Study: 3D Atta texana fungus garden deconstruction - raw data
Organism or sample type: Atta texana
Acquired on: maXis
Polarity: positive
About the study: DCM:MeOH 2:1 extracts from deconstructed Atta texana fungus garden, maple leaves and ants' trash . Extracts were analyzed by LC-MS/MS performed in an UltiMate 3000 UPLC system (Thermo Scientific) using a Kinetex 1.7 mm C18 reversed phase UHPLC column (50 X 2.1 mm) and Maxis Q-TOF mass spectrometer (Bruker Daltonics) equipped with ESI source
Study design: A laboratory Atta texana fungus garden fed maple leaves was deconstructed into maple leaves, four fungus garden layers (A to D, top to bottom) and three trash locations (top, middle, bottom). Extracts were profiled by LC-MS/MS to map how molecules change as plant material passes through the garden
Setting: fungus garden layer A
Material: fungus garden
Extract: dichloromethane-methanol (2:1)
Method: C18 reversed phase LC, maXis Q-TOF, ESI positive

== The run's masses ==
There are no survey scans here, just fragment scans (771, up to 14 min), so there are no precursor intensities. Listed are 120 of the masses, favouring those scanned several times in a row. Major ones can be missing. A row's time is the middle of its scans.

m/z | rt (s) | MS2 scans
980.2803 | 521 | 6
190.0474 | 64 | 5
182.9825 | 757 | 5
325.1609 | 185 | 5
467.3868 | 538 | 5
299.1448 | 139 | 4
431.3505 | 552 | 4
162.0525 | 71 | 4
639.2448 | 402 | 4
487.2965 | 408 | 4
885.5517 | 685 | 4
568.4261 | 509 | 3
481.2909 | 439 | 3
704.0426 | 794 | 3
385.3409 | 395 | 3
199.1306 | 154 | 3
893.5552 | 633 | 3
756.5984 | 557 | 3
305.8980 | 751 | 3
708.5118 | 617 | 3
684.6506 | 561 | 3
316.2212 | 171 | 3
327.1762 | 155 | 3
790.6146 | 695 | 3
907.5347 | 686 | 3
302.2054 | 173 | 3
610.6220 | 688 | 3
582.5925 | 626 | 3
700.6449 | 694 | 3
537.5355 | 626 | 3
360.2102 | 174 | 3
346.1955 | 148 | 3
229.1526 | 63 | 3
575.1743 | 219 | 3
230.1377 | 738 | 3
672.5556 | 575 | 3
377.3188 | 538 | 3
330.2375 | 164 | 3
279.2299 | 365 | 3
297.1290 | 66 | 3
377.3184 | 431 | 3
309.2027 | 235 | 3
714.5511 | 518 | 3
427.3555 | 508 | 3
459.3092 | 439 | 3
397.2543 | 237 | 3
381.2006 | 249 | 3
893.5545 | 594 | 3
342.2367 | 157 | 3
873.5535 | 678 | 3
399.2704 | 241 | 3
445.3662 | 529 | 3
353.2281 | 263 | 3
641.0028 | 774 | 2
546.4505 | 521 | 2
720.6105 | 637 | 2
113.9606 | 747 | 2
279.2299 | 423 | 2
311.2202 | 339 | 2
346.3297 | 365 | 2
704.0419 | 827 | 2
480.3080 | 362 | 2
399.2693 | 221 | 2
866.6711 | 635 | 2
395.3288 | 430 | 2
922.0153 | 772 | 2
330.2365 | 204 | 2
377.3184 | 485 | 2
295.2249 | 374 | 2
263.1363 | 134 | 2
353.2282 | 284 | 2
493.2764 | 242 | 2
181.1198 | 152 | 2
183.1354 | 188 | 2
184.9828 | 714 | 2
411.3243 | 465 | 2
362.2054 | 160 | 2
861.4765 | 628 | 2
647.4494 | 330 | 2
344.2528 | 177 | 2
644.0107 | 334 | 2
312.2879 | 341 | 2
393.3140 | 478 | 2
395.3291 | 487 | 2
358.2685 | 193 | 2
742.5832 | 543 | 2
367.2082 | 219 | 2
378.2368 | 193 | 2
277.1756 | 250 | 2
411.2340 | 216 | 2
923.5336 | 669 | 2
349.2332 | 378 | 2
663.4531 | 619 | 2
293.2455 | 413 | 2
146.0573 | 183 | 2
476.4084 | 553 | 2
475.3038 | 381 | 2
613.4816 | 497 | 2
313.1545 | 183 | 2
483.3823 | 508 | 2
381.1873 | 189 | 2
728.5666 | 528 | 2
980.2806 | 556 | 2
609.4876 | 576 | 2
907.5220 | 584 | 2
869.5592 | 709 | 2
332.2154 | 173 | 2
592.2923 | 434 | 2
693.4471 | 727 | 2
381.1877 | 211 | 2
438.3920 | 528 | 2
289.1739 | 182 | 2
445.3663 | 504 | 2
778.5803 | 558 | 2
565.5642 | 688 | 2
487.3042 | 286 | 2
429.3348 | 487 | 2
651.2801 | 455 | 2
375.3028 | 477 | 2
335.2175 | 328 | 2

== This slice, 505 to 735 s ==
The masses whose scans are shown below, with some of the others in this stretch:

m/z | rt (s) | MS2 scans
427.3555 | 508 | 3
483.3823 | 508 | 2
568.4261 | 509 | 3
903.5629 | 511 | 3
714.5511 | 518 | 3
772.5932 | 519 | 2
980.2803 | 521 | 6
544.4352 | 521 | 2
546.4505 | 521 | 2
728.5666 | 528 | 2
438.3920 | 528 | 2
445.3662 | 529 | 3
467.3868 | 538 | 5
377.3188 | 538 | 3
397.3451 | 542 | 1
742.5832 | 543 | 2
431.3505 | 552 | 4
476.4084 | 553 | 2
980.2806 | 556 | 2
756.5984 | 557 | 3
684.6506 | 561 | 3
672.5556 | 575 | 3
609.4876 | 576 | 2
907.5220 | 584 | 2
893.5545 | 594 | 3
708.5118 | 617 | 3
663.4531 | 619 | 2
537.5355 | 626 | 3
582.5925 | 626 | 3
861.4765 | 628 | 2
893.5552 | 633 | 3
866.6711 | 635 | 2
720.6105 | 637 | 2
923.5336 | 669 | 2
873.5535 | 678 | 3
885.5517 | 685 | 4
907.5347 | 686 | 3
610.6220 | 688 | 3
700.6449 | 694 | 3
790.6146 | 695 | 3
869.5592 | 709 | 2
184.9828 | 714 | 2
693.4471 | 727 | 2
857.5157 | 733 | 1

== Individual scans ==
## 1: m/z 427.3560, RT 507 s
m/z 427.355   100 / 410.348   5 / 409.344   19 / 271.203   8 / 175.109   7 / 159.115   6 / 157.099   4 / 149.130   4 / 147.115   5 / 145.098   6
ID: The ion is C29H47O2+. This scan alone may not settle the call.

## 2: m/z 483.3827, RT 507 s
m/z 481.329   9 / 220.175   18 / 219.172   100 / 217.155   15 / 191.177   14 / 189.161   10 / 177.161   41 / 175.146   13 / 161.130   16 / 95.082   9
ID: The ion is C32H51O3+. This scan alone may not settle the call. Some main peaks are unassigned, so the spectrum may be mixed.

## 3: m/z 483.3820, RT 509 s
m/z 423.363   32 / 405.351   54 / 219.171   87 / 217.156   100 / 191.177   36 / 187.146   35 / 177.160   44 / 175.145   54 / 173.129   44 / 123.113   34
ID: The ion is C32H51O3+. This scan alone may not settle the call. Some main peaks are unassigned, so the spectrum may be mixed.

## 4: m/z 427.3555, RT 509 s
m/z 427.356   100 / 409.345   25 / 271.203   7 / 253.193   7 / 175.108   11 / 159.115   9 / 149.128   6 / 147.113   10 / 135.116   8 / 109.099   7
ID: The ion is C29H47O2+. This scan alone may not settle the call.

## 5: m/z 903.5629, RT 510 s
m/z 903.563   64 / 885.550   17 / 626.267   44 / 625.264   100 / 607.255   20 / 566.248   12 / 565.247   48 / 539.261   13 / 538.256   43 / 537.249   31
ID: Ion formula probably C55H75N4O7+. This scan alone may not settle the call. Confidence 0.79.
Peak formulas, by exact mass:
903.563 = C55H75N4O7+ precursor
885.550 = C55H73N4O6+ (loss of H2O)
625.264 = C35H37N4O7+
607.255 = C35H35N4O6+
565.247 = C33H33N4O5+
537.249 = C32H33N4O4+

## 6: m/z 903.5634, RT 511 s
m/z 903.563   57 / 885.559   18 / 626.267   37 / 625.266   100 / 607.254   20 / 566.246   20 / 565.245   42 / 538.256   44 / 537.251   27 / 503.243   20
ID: [M+H]+ of C55H74N4O7; a weak lead is C=Cc1c(C)c2cc3nc(c4c5nc(cc6[nH]c(cc1[nH]2)c(C)c6CC)C(C)=C5C(=O)OC4(O)C(=O)OC)C(CCC(=O)OCC=C(C)CCCC(C)CCCC(C)CCCC(C)C)C3C or something close to it. This scan alone may not settle the call. Confidence 0.56.
Peak formulas, by exact mass:
903.563 = C55H75N4O7+ precursor
625.266 = C35H37N4O7+
607.254 = C35H35N4O6+
565.245 = C33H33N4O5+
537.251 = C32H33N4O4+

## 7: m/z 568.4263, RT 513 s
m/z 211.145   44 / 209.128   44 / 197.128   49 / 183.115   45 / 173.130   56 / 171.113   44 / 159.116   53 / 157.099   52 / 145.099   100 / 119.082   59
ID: Unknown.

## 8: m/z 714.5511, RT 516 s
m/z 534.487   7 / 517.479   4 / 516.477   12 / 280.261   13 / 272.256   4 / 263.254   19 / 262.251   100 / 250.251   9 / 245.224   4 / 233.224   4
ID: Ion formula probably C40H76NO9+. This scan alone may not settle the call.

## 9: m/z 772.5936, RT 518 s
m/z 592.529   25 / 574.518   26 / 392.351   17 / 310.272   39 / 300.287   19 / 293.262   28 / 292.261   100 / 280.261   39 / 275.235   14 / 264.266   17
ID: Ion formula probably C43H82NO10+. This scan alone may not settle the call.

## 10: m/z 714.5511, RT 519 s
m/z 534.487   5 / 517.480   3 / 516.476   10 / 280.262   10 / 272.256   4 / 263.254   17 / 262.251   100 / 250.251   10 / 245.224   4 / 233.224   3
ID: Ion formula probably C40H76NO9+. This scan alone may not settle the call.

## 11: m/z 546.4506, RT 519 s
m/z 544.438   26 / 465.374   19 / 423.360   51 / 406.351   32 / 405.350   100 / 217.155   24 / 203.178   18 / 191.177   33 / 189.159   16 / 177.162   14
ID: Ion formula probably C34H60NO4+. Some main peaks are unassigned, so the spectrum may be mixed.

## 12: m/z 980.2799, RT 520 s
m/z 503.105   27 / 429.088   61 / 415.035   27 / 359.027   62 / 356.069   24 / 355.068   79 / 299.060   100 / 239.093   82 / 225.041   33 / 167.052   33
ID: Likely siloxane background ion. Confidence 0.95.

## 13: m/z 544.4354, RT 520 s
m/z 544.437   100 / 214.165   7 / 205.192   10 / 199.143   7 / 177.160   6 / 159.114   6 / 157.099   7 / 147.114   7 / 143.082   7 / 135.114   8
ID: Ion formula probably C34H58NO4+. This scan alone may not settle the call.

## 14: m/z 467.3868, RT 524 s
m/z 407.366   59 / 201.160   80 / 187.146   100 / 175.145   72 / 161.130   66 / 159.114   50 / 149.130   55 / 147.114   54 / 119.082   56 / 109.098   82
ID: The ion is C32H51O2+. Some main peaks are unassigned, so the spectrum may be mixed.

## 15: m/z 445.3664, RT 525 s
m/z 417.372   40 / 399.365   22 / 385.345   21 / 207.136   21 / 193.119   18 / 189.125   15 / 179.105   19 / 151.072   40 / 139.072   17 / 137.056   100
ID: The ion is C29H49O3+. This scan alone may not settle the call. Some main peaks are unassigned, so the spectrum may be mixed.

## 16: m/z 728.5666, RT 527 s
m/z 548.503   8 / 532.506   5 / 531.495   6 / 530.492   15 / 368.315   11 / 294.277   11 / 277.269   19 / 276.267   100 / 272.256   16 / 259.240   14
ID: The ion is C41H78NO9+. This scan alone may not settle the call.

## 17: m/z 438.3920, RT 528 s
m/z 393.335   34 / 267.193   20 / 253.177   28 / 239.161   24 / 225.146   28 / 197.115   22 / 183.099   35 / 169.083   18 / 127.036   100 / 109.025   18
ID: Ion formula probably C27H52NO3+. This scan alone may not settle the call. Some main peaks are unassigned, so the spectrum may be mixed.

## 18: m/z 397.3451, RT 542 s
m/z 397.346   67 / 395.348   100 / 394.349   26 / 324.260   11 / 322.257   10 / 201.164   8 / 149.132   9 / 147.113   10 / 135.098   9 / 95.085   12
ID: Fragments with one fitting formula: 149.132 C11H17+, 147.113 C6H15N2O2+, 95.085 C7H11+.

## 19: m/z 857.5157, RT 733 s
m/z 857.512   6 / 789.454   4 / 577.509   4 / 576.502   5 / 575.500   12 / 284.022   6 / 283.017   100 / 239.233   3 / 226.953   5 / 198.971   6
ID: Ion formula probably C43H79NaO13P+.

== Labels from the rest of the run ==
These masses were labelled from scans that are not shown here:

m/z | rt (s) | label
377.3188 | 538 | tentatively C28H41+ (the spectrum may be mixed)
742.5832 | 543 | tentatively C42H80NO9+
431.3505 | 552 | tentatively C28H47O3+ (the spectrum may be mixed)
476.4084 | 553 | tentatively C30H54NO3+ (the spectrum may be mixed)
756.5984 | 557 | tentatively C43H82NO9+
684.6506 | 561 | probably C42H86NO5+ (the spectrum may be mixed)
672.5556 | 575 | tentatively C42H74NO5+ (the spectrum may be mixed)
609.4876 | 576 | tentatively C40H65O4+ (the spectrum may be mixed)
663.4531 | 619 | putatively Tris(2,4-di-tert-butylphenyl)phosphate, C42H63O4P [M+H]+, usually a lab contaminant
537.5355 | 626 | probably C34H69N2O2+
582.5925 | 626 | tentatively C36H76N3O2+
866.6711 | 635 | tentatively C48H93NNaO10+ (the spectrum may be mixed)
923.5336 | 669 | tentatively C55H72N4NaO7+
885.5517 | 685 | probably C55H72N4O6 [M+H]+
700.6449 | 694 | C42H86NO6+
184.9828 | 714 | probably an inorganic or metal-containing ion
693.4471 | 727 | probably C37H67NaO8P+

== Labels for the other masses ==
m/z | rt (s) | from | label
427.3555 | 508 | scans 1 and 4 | probably C29H47O2+
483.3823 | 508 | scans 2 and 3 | probably C32H51O3+ (the spectrum may be mixed)
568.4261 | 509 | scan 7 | unknown
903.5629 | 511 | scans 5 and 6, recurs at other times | tentatively C=Cc1c(C)c2cc3nc(c4c5nc(cc6[nH]c(cc1[nH]2)c(C)c6CC)C(C)=C5C(=O)OC4(O)C(=O)OC)C(CCC(=O)OCC=C(C)CCCC(C)CCCC(C)CCCC(C)C)C3C or an isomer, C55H74N4O7 [M+H]+ (perhaps background, or a peak's tail)
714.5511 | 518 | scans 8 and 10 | tentatively C40H76NO9+
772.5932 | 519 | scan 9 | tentatively C43H82NO10+
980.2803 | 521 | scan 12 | probably a siloxane background ion
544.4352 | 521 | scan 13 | tentatively C34H58NO4+
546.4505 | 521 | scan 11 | tentatively C34H60NO4+ (the spectrum may be mixed)
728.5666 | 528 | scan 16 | probably C41H78NO9+
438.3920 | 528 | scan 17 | tentatively C27H52NO3+ (the spectrum may be mixed)
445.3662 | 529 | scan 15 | probably C29H49O3+ (the spectrum may be mixed)
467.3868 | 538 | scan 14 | probably C32H51O2+ (the spectrum may be mixed)
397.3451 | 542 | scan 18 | unknown
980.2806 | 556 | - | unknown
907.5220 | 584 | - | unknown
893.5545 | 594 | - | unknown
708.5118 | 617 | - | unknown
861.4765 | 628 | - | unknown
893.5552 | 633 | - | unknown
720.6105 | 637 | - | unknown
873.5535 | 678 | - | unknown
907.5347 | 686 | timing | probably [M+Na]+ of the molecule that gives 885.5517 (C55H72N4O6)
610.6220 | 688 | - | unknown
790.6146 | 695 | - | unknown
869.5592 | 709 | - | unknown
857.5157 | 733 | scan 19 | tentatively C43H79NaO13P+

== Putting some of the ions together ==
- At 685 s, 2 masses probably come from one molecule, C55H72N4O6: 885.5517 [M+H]+ and 907.5347 [M+Na]+.